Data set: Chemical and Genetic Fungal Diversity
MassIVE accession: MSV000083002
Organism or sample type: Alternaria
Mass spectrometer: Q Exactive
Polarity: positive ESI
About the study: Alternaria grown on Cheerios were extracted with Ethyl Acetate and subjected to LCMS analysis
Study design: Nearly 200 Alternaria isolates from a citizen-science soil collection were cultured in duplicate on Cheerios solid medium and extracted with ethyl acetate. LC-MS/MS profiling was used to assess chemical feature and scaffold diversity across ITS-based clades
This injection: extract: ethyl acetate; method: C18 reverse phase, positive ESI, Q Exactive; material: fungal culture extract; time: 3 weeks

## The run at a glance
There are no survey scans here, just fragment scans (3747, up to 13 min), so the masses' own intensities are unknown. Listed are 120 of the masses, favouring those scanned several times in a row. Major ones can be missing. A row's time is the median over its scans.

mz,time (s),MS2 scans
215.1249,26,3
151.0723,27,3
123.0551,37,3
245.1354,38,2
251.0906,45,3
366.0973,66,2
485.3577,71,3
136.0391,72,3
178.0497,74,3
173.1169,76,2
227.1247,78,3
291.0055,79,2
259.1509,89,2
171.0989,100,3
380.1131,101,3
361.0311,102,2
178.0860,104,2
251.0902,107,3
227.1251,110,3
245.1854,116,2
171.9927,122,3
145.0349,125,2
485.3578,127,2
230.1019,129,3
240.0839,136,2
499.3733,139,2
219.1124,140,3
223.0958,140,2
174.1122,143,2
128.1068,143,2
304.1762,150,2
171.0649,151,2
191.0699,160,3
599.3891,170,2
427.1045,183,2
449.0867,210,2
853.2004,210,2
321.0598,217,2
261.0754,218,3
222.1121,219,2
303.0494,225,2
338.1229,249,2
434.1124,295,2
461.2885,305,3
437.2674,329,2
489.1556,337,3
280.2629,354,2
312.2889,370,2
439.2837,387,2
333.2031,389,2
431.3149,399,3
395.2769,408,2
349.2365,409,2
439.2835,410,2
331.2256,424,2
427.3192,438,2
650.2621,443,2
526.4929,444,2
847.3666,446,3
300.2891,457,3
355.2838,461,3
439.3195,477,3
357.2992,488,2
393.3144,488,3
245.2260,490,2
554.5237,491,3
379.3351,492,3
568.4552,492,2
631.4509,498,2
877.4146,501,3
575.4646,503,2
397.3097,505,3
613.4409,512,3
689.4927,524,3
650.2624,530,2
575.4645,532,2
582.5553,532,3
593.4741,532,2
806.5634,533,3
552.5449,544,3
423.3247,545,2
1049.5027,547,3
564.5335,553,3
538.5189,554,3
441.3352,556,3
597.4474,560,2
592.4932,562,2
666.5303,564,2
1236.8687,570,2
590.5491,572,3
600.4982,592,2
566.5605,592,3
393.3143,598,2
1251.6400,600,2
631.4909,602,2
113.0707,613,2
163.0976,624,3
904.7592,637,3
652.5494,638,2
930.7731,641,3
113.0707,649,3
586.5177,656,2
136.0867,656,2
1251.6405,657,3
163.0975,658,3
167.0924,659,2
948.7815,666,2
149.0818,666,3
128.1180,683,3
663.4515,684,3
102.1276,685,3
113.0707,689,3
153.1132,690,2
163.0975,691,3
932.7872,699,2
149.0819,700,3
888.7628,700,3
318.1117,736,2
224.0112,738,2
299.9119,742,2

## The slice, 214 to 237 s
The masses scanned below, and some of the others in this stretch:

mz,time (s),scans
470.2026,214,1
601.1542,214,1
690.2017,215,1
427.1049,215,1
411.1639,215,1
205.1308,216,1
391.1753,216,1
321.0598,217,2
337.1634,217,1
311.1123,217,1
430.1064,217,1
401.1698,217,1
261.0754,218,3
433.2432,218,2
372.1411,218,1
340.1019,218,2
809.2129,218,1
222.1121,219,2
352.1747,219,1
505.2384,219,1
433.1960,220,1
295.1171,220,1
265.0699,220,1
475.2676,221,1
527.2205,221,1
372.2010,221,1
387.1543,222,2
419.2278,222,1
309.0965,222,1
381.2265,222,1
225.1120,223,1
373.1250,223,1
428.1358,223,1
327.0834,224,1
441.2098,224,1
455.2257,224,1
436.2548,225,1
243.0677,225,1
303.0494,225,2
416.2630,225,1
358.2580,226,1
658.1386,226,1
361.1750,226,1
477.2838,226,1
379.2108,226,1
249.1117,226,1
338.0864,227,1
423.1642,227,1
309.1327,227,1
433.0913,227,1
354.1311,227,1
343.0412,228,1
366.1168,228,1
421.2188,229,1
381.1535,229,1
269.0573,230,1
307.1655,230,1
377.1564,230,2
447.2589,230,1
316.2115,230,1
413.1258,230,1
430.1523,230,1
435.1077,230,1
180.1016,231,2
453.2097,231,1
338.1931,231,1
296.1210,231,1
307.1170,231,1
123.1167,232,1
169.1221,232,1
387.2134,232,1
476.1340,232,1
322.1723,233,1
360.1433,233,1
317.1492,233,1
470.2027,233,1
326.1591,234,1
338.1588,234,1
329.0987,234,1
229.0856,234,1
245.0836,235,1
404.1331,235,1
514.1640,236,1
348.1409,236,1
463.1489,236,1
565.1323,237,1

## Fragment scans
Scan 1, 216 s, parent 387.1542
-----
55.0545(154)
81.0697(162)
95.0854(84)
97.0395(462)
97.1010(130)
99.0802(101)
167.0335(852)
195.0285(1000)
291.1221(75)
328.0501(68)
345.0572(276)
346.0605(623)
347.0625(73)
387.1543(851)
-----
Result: Likely formula C20H22N2O6 ([M+H]+, ion C20H23N2O6+).
Peaks:
- 55.0545 C4H7+
- 81.0697 C6H9+
- 95.0854 C7H11+
- 97.0395 C4H5N2O+
- 97.1010 C7H13+
- 99.0802 C6H11O+
- 167.0335 C8H7O4+
- 195.0285 C9H7O5+
- 291.1221 C16H19O5+
- 387.1543 precursor

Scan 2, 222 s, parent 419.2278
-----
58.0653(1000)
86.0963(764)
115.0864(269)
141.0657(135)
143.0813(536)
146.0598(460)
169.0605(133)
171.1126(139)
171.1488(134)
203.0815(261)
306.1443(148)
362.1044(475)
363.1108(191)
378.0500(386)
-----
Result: Likely formula C21H30N4O5 ([M+H]+, ion C21H31N4O5+).
Peaks:
- 58.0653 C3H8N+
- 86.0963 C5H12N+
- 115.0864 C5H11N2O+
- 141.0657 C6H9N2O2+
- 143.0813 C6H11N2O2+
- 146.0598 C9H8NO+
- 169.0605 C7H9N2O3+
- 171.1126 C8H15N2O2+
- 171.1488 C9H19N2O+
- 203.0815 C11H11N2O2+
- 306.1443 C15H20N3O4+

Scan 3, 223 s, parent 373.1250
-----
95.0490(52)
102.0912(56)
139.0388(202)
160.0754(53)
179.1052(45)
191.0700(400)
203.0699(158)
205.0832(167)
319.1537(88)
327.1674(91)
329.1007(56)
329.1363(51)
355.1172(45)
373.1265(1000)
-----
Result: Tentative composition C18H22NaO7+. This ion alone may not settle the call.
Peaks:
- 95.0490 C6H7O+
- 139.0388 C7H7O3+
- 191.0700 C11H11O3+
- 203.0699 C12H11O3+
- 205.0832 C10H14NaO3+
- 329.1363 C17H22NaO5+
- 373.1265 precursor

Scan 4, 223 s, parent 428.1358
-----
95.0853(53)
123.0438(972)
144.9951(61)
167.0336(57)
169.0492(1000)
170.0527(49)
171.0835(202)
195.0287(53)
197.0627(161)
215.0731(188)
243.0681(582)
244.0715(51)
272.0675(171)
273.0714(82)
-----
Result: Likely formula C19H22O8S ([M+NH4]+, ion C19H26NO8S+).
Chance of each structure for C19H22O8S [M+NH4]+:
- Cyclothiocurvularin A, CC1CCCC2SCC(O)(C(=O)O)C2C(=O)c2c(O)cc(O)cc2CC(=O)O1, p=0.07
- CC1CCCC(SCC(=O)C(=O)O)CC(=O)c2c(O)cc(O)cc2CC(=O)O1 (in silico), p=0.03
- other, p=0.90
Peaks:
- 95.0853 C7H11+
- 123.0438 C7H7O2+
- 144.9951 C5H5O3S+
- 167.0336 C8H7O4+
- 169.0492 C8H9O4+
- 171.0835 C9H15OS+
- 195.0287 C9H7O5+
- 197.0627 C10H13O2S+
- 215.0731 C10H15O3S+
- 243.0681 C11H15O4S+

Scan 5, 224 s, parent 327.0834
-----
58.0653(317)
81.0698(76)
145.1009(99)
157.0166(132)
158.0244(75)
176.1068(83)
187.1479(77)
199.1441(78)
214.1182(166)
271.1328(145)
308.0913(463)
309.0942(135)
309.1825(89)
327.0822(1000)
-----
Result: By mass alone: 145.1009 C11H13+, 81.0698 C6H9+, 58.0653 C3H8N+. No confident formula. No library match.

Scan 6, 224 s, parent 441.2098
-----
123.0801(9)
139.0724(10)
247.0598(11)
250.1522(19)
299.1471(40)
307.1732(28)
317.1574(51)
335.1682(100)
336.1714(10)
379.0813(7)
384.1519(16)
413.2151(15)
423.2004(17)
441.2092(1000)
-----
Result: Appears at about the same time as scan 2, and together they fit one molecule, C21H30N4O5, as [M+H]+ there and [M+Na]+ here. So this ion is probably C21H30N4NaO5+.
Peaks:
- 123.0801 C8H11O+
- 139.0724 C6H12NaO2+
- 247.0598 C13H11O5+
- 250.1522 C11H21N3NaO2+
- 299.1471 C14H20N4NaO2+
- 307.1732 C13H24N4NaO3+
- 317.1574 C14H22N4NaO3+
- 335.1682 C14H24N4NaO4+
- 384.1519 C18H23N3NaO5+
- 413.2151 C20H30N4NaO4+
- 423.2004 C21H28N4NaO4+
- 441.2092 precursor

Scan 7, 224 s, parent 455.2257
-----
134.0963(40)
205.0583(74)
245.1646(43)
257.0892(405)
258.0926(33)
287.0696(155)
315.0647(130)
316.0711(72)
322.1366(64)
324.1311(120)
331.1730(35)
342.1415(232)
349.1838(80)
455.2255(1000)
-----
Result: Tentative composition C21H36NaO9+. This scan alone may not settle the call.

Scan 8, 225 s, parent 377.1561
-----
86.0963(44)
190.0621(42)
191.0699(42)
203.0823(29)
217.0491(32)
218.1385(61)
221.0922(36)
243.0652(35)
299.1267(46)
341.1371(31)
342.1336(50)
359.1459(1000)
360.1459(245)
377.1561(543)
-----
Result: Likely formula C18H26O7 ([M+Na]+, ion C18H26NaO7+).
Peaks:
- 191.0699 C11H11O3+
- 299.1267 C18H19O4+
- 359.1459 C18H24NaO6+
- 377.1561 precursor

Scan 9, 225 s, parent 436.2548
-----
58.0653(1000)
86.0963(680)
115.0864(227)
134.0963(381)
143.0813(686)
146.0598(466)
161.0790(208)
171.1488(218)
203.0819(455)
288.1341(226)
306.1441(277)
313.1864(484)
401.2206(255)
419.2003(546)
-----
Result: Elutes with scan 2, and together they fit one molecule, C21H30N4O5, as [M+H]+ there and [M+NH4]+ here. The ion is then C21H34N5O5+.
Peaks:
- 58.0653 C3H8N+
- 86.0963 C5H12N+
- 115.0864 C5H11N2O+
- 134.0963 C9H12N+
- 143.0813 C6H11N2O2+
- 146.0598 C9H8NO+
- 171.1488 C9H19N2O+
- 203.0819 C11H11N2O2+
- 288.1341 C15H18N3O3+
- 306.1441 C15H20N3O4+
- 313.1864 C14H25N4O4+

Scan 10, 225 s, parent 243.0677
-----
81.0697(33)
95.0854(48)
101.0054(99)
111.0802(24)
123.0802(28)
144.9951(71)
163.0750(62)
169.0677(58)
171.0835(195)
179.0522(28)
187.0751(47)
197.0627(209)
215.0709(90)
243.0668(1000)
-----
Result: Tentative composition C11H15O4S+. This scan alone may not settle the call.
Chance of each structure for C11H14O4S [M+H]+:
- COC(=CC(=O)O)C1=C(C)SC(C)CC1=O, p=0.28
- COC(=CC(=O)O)C1=C(C)SC(=O)CC1C, p=0.11
- other, p=0.61
Peaks:
- 81.0697 C6H9+
- 95.0854 C7H11+
- 101.0054 C4H5OS+
- 111.0802 C7H11O+
- 123.0802 C8H11O+
- 144.9951 C5H5O3S+
- 163.0750 C10H11O2+
- 169.0677 C9H13OS+
- 171.0835 C9H15OS+
- 179.0522 C10H11OS+
- 197.0627 C10H13O2S+
- 243.0668 precursor

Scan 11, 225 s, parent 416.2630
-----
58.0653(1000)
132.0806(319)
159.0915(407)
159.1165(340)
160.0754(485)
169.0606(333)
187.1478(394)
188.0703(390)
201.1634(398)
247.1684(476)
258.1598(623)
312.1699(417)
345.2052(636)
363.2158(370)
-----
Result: Tentative composition C21H38NO7+. This scan alone may not settle the call.
Peaks:
- 159.1165 C12H15+
- 160.0754 C10H10NO+
- 187.1478 C14H19+
- 188.0703 C11H10NO2+
- 201.1634 C15H21+
- 345.2052 C21H29O4+
- 363.2158 C21H31O5+

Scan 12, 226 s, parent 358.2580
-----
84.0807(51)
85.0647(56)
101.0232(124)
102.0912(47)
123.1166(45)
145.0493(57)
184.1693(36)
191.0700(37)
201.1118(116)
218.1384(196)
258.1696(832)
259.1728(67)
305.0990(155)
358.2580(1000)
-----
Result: Likely formula C19H35NO5 ([M+H]+, ion C19H36NO5+).
Chance of each structure for C19H35NO5 [M+H]+:
- CCCCOC(=O)CCC(=O)OCCN1C(C)(C)CC(O)CC1(C)C (in silico), p=0.20
- CC(C)COC(=O)CCC(=O)OCCN1C(C)(C)CC(O)CC1(C)C (in silico), p=0.03
- other, p=0.77
Peaks:
- 84.0807 C5H10N+
- 85.0647 C5H9O+
- 101.0232 C4H5O3+
- 102.0912 C5H12NO+
- 123.1166 C9H15+
- 145.0493 C6H9O4+
- 184.1693 C11H22NO+
- 191.0700 C11H11O3+
- 201.1118 C10H17O4+
- 218.1384 C10H20NO4+
- 258.1696 C13H24NO4+
- 358.2580 precursor

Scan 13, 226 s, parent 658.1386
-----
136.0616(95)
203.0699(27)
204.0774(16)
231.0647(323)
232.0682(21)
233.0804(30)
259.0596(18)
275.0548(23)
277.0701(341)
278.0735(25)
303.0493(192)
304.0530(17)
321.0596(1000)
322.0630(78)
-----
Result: Tentative composition C30H28NO16+. This ion alone may not settle the call.
Peaks:
- 231.0647 C13H11O4+
- 277.0701 C14H13O6+
- 303.0493 C15H11O7+
- 321.0596 C15H13O8+

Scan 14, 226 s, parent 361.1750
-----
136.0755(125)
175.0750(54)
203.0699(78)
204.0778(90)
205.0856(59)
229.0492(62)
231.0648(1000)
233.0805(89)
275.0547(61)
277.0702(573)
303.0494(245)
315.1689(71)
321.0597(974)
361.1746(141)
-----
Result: Tentative composition C19H25N2O5+. This scan alone may not settle the call. Some main peaks are unassigned, so the spectrum may be mixed.

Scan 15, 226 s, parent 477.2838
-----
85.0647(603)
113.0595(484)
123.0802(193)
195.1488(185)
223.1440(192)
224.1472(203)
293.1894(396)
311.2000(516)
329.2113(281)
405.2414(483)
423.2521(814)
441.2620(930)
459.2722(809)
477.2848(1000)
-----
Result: Composition C27H41O7+; not identified further.
Peaks:
- 85.0647 C5H9O+
- 113.0595 C6H9O2+
- 123.0802 C8H11O+
- 311.2000 C21H27O2+
- 329.2113 C21H29O3+
- 405.2414 C27H33O3+
- 423.2521 C27H35O4+
- 441.2620 C27H37O5+
- 459.2722 C27H39O6+
- 477.2848 precursor

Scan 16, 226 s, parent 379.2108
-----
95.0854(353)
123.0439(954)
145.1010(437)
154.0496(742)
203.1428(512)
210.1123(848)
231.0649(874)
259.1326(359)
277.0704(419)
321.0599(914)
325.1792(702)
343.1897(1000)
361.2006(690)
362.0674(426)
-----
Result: Likely formula C21H30O6 ([M+H]+, ion C21H31O6+).
Peaks:
- 95.0854 C7H11+
- 123.0439 C7H7O2+
- 145.1010 C11H13+
- 203.1428 C14H19O+
- 259.1326 C16H19O3+
- 325.1792 C21H25O3+
- 343.1897 C21H27O4+
- 361.2006 C21H29O5+

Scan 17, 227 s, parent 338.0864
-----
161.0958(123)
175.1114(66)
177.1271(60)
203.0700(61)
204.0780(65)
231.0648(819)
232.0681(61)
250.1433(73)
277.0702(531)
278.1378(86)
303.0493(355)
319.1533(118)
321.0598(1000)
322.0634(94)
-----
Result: [M+NH4]+ of C15H12O8; a weak lead is alternarian acid, COc1cc(O)c(C(=O)O)c(-c2c(C)cc(C(=O)O)oc2=O)c1 or something close to it.
Chance of each structure for C15H12O8 [M+NH4]+:
- alternarian acid, COc1cc(O)c(C(=O)O)c(-c2c(C)cc(C(=O)O)oc2=O)c1, p=0.19
- COc1cc(O)cc(-c2c(C)cc(C(=O)O)oc2=O)c1C(=O)O, p=0.06
- COc1cc(O)c(C(=O)O)c(-c2c(C)cc(=O)oc2C(=O)O)c1, p=0.04
- other, p=0.71
Peaks:
- 161.0958 C11H13O+
- 175.1114 C12H15O+
- 203.0700 C12H11O3+
- 231.0648 C13H11O4+
- 277.0702 C14H13O6+
- 303.0493 C15H11O7+
- 321.0598 C15H13O8+

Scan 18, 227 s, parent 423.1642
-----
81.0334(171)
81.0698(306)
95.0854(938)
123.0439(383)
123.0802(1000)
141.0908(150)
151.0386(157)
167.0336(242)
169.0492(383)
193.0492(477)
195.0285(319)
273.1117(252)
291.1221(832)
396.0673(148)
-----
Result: Likely formula C21H26O9 ([M+H]+, ion C21H27O9+).
Peaks:
- 81.0334 C5H5O+
- 81.0698 C6H9+
- 95.0854 C7H11+
- 123.0439 C7H7O2+
- 123.0802 C8H11O+
- 141.0908 C8H13O2+
- 151.0386 C8H7O3+
- 167.0336 C8H7O4+
- 169.0492 C8H9O4+
- 193.0492 C10H9O4+
- 195.0285 C9H7O5+
- 273.1117 C16H17O4+
- 291.1221 C16H19O5+

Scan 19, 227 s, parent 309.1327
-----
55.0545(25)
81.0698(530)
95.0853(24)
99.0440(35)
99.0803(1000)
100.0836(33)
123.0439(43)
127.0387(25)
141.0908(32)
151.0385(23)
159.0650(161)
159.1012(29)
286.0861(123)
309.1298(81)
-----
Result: [M+H]+ of C16H20O6; best candidate, uncertain: 11-Hydroxycurvularin, CC1CCCC(O)CC(=O)c2c(O)cc(O)cc2CC(=O)O1.
Chance of each structure for C16H20O6 [M+H]+:
- 11-Hydroxycurvularin, CC1CCCC(O)CC(=O)c2c(O)cc(O)cc2CC(=O)O1, p=0.65
- Curvulone C, CC1CCCC(CC(=O)c2c(O)cc(O)cc2CC(=O)O)O1, p=0.09
- Sumalactone D, CC(O)C1CCCCC(=O)c2c(O)cc(O)cc2CC(=O)O1, p=0.04
- other, p=0.22
Peaks:
- 81.0698 C6H9+
- 99.0803 C6H11O+
- 123.0439 C7H7O2+
- 159.0650 C7H11O4+
- 309.1298 precursor

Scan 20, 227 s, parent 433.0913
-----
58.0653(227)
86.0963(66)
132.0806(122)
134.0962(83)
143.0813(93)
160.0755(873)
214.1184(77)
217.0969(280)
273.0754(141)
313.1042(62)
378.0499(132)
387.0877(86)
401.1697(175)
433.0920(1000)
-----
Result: Elutes with scan 4, and together they fit one molecule, C19H22O8S, as [M+NH4]+ there and [M+Na]+ here. From this scan alone: By mass alone: 143.0813 C6H11N2O2+, 134.0962 C9H12N+, 132.0806 C9H10N+, 86.0963 C5H12N+, 58.0653 C3H8N+. Ranked ion formulas (unconfirmed): C17H17N6O6S+ 0.19. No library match.

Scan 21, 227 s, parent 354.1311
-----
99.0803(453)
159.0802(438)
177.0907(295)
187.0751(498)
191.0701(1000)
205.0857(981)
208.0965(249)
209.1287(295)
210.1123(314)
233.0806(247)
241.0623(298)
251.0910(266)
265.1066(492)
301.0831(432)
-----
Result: Probably not a sample metabolite as such: calcium adduct ion, CaC11H26N2O8+.

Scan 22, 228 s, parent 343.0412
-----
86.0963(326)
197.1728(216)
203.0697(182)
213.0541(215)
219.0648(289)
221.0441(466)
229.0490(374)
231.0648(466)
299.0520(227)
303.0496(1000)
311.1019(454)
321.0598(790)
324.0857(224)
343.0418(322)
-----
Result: Elutes with scan 17, and the two masses fit one molecule, C15H12O8, as [M+NH4]+ there and [M+Na]+ here. From this scan alone: Losses from the precursor: CO2 to 299.0520. By mass alone: 86.0963 C5H12N+. No confident formula. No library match.

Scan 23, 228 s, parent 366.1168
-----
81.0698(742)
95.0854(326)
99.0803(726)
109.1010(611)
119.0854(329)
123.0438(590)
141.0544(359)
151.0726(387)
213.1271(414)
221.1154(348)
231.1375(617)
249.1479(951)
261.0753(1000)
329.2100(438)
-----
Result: By mass alone: 141.0544 C7H9O3+, 123.0438 C7H7O2+, 119.0854 C9H11+, 109.1010 C8H13+, 99.0803 C6H11O+, 95.0854 C7H11+, 81.0698 C6H9+. No confident formula. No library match.

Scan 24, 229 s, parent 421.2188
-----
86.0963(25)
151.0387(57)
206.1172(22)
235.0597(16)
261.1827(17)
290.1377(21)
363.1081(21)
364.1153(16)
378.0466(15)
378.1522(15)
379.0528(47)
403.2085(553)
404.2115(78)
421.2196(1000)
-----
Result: Likely formula C21H34O7 ([M+Na]+, ion C21H34NaO7+). This scan alone may not settle the call.
Peaks:
- 151.0387 C8H7O3+
- 403.2085 C21H32NaO6+
- 421.2196 precursor

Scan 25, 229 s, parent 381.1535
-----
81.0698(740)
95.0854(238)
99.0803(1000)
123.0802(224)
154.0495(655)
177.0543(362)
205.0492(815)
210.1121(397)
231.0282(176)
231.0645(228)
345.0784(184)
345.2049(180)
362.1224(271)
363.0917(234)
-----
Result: By mass alone: 154.0495 C7H8NO3+, 123.0802 C8H11O+, 99.0803 C6H11O+, 95.0854 C7H11+, 81.0698 C6H9+. No confident formula. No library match.

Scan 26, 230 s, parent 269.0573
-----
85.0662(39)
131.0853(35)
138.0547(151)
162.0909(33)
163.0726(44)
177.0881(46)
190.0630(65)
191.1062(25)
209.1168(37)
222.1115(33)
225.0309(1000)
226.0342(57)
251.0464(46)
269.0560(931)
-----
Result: Tentative composition C13H14ClO4+.
Chance of each structure for C13H13ClO4 [M+H]+:
- Cc1cc(O)c2c(=O)cc(CC(C)O)oc2c1Cl, p=0.18
- Cc1cc(O)c(Cl)c2oc(CC(C)O)cc(=O)c12 (in silico), p=0.04
- Cc1c(Cl)c(O)cc2oc(CC(C)O)cc(=O)c12 (in silico), p=0.03
- other, p=0.75
Peaks:
- 225.0309 C11H10ClO3+
- 251.0464 C13H12ClO3+
- 269.0560 precursor

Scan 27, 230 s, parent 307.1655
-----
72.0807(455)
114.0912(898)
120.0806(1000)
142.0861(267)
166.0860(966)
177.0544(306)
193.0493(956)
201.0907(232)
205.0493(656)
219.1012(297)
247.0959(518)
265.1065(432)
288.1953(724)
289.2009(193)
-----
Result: [M+H]+ of C16H22N2O4; a weak lead is Acetyl-valyl-phenylalanine, CC(=O)NC(C(=O)NC(Cc1ccccc1)C(=O)O)C(C)C or something close to it.
Chance of each structure for C16H22N2O4 [M+H]+:
- Acetyl-valyl-phenylalanine, CC(=O)NC(C(=O)NC(Cc1ccccc1)C(=O)O)C(C)C, p=0.32
- other, p=0.68
Peaks:
- 72.0807 C4H10N+
- 114.0912 C6H12NO+
- 120.0806 C8H10N+
- 142.0861 C7H12NO2+
- 166.0860 C9H12NO2+
- 177.0544 C10H9O3+
- 193.0493 C10H9O4+
- 201.0907 C13H13O2+
- 205.0493 C11H9O4+
- 219.1012 C13H15O3+
- 247.0959 C14H15O4+

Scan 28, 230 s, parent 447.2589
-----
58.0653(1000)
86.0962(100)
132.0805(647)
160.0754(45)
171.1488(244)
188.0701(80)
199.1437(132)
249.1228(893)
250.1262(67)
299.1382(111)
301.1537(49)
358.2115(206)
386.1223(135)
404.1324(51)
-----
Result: Tentative composition C23H35N4O5+. Likely class: Carboxylic acids and derivatives.
Peaks:
- 58.0653 C3H8N+
- 86.0962 C5H12N+
- 132.0805 C9H10N+
- 160.0754 C10H10NO+
- 171.1488 C9H19N2O+
- 188.0701 C11H10NO2+
- 199.1437 C10H19N2O2+
- 249.1228 C13H17N2O3+
- 299.1382 C17H19N2O3+
- 301.1537 C17H21N2O3+
- 358.2115 C20H28N3O3+

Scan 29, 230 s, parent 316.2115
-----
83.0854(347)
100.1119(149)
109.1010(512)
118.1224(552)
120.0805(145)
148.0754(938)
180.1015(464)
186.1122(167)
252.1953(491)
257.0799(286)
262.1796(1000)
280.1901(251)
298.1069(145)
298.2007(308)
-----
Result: Likely formula C16H29NO5 ([M+H]+, ion C16H30NO5+).
Peaks:
- 83.0854 C6H11+
- 100.1119 C6H14N+
- 109.1010 C8H13+
- 118.1224 C6H16NO+
- 120.0805 C8H10N+
- 148.0754 C9H10NO+
- 186.1122 C9H16NO3+
- 252.1953 C15H26NO2+
- 262.1796 C16H24NO2+
- 280.1901 C16H26NO3+
- 298.2007 C16H28NO4+

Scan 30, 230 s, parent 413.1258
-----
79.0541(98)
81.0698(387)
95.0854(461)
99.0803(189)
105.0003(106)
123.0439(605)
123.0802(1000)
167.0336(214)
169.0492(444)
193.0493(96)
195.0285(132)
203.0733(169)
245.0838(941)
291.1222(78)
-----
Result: Likely formula C19H24O8S ([M+H]+, ion C19H25O8S+).
Chance of each structure for C19H24O8S [M+H]+:
- Sumalarin C, CC1CCCC(SCC(O)C(=O)O)CC(=O)c2c(O)cc(O)cc2CC(=O)O1, p=0.24
- other, p=0.76
Peaks:
- 79.0541 C6H7+
- 81.0698 C6H9+
- 95.0854 C7H11+
- 99.0803 C6H11O+
- 105.0003 C3H5O2S+
- 123.0439 C7H7O2+
- 123.0802 C8H11O+
- 167.0336 C8H7O4+
- 169.0492 C8H9O4+
- 193.0493 C10H9O4+
- 195.0285 C9H7O5+
- 203.0733 C9H15O3S+
- 245.0838 C11H17O4S+
- 291.1222 C16H19O5+

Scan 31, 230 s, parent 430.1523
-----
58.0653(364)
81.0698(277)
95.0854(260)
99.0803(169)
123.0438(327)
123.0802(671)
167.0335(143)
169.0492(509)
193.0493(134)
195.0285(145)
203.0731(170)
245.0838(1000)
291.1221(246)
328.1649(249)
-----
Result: Appears at about the same time as scan 30, and the two masses fit one molecule, C19H24O8S, as [M+H]+ there and [M+NH4]+ here. That would make the ion C19H28NO8S+.
Peaks:
- 81.0698 C6H9+
- 95.0854 C7H11+
- 99.0803 C6H11O+
- 123.0438 C7H7O2+
- 123.0802 C8H11O+
- 167.0335 C8H7O4+
- 169.0492 C8H9O4+
- 193.0493 C10H9O4+
- 195.0285 C9H7O5+
- 203.0731 C9H15O3S+
- 245.0838 C11H17O4S+
- 291.1221 C16H19O5+

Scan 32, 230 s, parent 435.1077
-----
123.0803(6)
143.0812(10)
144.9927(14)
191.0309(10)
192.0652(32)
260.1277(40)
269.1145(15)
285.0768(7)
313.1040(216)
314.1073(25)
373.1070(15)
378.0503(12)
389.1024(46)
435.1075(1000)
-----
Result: Elutes with scan 30, and the two masses fit one molecule, C19H24O8S, as [M+H]+ there and [M+Na]+ here. [M+Na]+ of C19H24O8S; probably Sumalarin C, CC1CCCC(SCC(O)C(=O)O)CC(=O)c2c(O)cc(O)cc2CC(=O)O1 or a near isomer.
Chance of each structure for C19H24O8S [M+Na]+:
- Sumalarin C, CC1CCCC(SCC(O)C(=O)O)CC(=O)c2c(O)cc(O)cc2CC(=O)O1, p=0.36
- other, p=0.64
Peaks:
- 144.9927 C3H6NaO3S+
- 191.0309 C8H8NaO4+
- 269.1145 C15H18NaO3+
- 313.1040 C16H18NaO5+
- 373.1070 C18H22NaO5S+
- 389.1024 C18H22NaO6S+
- 435.1075 precursor

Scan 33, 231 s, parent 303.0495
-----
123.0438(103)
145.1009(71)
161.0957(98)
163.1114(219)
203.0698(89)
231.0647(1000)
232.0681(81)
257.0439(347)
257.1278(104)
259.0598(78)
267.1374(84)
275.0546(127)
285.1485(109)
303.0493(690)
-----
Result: Elutes with scan 17, and the two masses fit one molecule, C15H12O8, as [M+NH4]+ there and [M+H-H2O]+ here. The ion is then C15H11O7+.
Peaks:
- 123.0438 C7H7O2+
- 203.0698 C12H11O3+
- 231.0647 C13H11O4+
- 257.0439 C14H9O5+
- 259.0598 C14H11O5+
- 275.0546 C14H11O6+
- 303.0493 precursor

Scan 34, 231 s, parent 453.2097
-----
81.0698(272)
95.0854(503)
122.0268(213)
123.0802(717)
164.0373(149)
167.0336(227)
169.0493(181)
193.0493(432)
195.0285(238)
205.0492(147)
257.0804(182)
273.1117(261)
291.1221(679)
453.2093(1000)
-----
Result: Tentative composition C22H30N4NaO5+. This ion alone may not settle the call.
Peaks:
- 81.0698 C6H9+
- 95.0854 C7H11+
- 123.0802 C8H11O+
- 167.0336 C8H7O4+
- 169.0493 C8H9O4+
- 193.0493 C10H9O4+
- 195.0285 C9H7O5+
- 205.0492 C11H9O4+
- 257.0804 C15H13O4+
- 273.1117 C16H17O4+
- 291.1221 C16H19O5+
- 453.2093 precursor

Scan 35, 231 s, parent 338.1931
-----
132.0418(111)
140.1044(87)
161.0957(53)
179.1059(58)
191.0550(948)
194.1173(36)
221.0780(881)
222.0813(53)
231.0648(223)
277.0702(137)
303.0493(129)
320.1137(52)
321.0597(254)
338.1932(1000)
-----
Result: Likely formula C16H29NO5 ([M+Na]+, ion C16H29NNaO5+). This ion alone may not settle the call.
Peaks:
- 132.0418 C6H7NNaO+
- 140.1044 C6H15NNaO+
- 161.0957 C11H13O+
- 179.1059 C11H15O2+
- 221.0780 C10H14NaO4+
- 338.1932 precursor

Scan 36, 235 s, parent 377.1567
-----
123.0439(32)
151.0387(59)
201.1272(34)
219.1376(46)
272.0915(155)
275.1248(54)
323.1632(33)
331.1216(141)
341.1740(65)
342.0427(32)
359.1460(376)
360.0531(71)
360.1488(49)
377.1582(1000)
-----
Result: Likely formula C18H26O7 ([M+Na]+, ion C18H26NaO7+).
Peaks:
- 123.0439 C7H7O2+
- 151.0387 C8H7O3+
- 201.1272 C14H17O+
- 219.1376 C14H19O2+
- 275.1248 C14H20NaO4+
- 359.1460 C18H24NaO6+
- 377.1582 precursor

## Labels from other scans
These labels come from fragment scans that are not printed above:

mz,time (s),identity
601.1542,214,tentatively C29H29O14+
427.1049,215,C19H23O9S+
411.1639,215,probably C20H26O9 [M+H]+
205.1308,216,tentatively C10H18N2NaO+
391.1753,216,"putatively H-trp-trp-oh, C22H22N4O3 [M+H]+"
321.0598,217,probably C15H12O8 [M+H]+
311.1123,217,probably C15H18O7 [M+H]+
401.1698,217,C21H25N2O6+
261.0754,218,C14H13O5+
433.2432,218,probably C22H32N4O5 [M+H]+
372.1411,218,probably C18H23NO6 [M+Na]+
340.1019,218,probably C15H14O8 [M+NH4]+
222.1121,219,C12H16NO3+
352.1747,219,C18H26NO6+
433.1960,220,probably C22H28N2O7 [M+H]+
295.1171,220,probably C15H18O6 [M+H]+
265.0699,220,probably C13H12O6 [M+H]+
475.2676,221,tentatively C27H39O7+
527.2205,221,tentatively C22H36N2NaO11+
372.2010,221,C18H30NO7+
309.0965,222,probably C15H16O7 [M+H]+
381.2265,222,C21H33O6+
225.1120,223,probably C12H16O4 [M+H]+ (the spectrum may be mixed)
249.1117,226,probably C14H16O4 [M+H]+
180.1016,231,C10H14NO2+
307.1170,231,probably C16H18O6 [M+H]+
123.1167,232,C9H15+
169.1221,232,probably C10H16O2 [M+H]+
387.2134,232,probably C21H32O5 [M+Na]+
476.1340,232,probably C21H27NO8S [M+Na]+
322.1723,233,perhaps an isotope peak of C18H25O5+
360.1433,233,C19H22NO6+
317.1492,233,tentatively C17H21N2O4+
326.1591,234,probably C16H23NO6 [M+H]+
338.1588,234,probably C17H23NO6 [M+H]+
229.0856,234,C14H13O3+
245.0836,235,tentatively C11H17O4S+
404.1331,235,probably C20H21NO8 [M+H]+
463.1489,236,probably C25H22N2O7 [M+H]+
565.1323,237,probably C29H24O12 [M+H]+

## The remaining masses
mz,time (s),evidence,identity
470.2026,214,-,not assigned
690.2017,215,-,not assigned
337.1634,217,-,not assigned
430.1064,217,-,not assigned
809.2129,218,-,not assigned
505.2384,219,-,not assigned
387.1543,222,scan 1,probably C20H22N2O6 [M+H]+
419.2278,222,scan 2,probably C21H30N4O5 [M+H]+
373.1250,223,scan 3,tentatively C18H22NaO7+
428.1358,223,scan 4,probably C19H22O8S [M+NH4]+
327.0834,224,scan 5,not assigned
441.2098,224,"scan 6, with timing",probably [M+Na]+ of the molecule that gives 419.2278 (C21H30N4O5)
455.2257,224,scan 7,tentatively C21H36NaO9+
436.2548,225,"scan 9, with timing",probably [M+NH4]+ of the molecule that gives 419.2278 (C21H30N4O5)
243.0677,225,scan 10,tentatively C11H15O4S+
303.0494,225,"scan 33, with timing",probably [M+H-H2O]+ of the molecule that gives 338.0864 (tentatively alternarian acid or an isomer)
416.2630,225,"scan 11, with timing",probably [M+NH4]+ of the molecule that gives 421.2188 (C21H34O7)
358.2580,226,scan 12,probably C19H35NO5 [M+H]+
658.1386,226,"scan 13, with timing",probably [2M+NH4]+ of the molecule that gives 338.0864 (tentatively alternarian acid or an isomer)
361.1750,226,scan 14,tentatively C19H25N2O5+ (the spectrum may be mixed)
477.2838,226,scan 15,C27H41O7+
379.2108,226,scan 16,probably C21H30O6 [M+H]+
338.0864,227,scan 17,"tentatively alternarian acid or an isomer, C15H12O8 [M+NH4]+"
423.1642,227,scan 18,probably C21H26O9 [M+H]+
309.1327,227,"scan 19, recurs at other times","tentatively 11-Hydroxycurvularin, C16H20O6 [M+H]+ (perhaps background, or a peak's tail)"
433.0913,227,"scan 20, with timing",probably [M+Na]+ of the molecule that gives 428.1358 (C19H22O8S)
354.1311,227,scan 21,probably a calcium adduct ion
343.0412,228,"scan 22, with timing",probably [M+Na]+ of the molecule that gives 338.0864 (tentatively alternarian acid or an isomer)
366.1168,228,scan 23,not assigned
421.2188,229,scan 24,probably C21H34O7 [M+Na]+
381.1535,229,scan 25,not assigned
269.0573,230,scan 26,tentatively C13H14ClO4+
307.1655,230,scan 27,"tentatively Acetyl-valyl-phenylalanine or an isomer, C16H22N2O4 [M+H]+"
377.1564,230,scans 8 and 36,probably C18H26O7 [M+Na]+
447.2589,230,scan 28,tentatively C23H35N4O5+
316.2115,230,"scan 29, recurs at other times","probably C16H29NO5 [M+H]+ (perhaps background, or a peak's tail)"
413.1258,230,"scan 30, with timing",probably [M+H]+ of the molecule that gives 435.1077 (likely Sumalarin C or an isomer)
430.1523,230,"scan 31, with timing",probably [M+NH4]+ of the molecule that gives 435.1077 (likely Sumalarin C or an isomer)
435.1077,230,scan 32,"likely Sumalarin C or an isomer, C19H24O8S [M+Na]+"
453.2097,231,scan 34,tentatively C22H30N4NaO5+
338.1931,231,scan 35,probably C16H29NO5 [M+Na]+
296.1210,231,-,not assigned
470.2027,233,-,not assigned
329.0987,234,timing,probably [M+Na]+ of the molecule that gives 307.1170 (C16H18O6)
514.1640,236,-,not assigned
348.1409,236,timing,probably [M+Na]+ of the molecule that gives 326.1591 (C16H23NO6)

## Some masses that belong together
- At 222 s, 3 masses probably come from one molecule, C21H30N4O5: 419.2278 [M+H]+, 441.2098 [M+Na]+ and 436.2548 [M+NH4]+.
- At 223 s, 2 masses probably come from one molecule, C19H22O8S: 428.1358 [M+NH4]+ and 433.0913 [M+Na]+.
- At 227 s, 4 masses probably come from one molecule, tentatively alternarian acid or an isomer (C15H12O8): 338.0864 [M+NH4]+, 343.0412 [M+Na]+, 303.0494 [M+H-H2O]+ and 658.1386 [2M+NH4]+.
- At 229 s, 2 masses probably come from one molecule, C21H34O7: 421.2188 [M+Na]+ and 416.2630 [M+NH4]+.
- At 230 s, 3 masses probably come from one molecule, likely Sumalarin C or an isomer (C19H24O8S): 435.1077 [M+Na]+, 413.1258 [M+H]+ and 430.1523 [M+NH4]+.
- At 231 s, 2 masses probably come from one molecule, C16H18O6: 307.1170 [M+H]+ and 329.0987 [M+Na]+.
- At 234 s, 2 masses probably come from one molecule, C16H23NO6: 326.1591 [M+H]+ and 348.1409 [M+Na]+.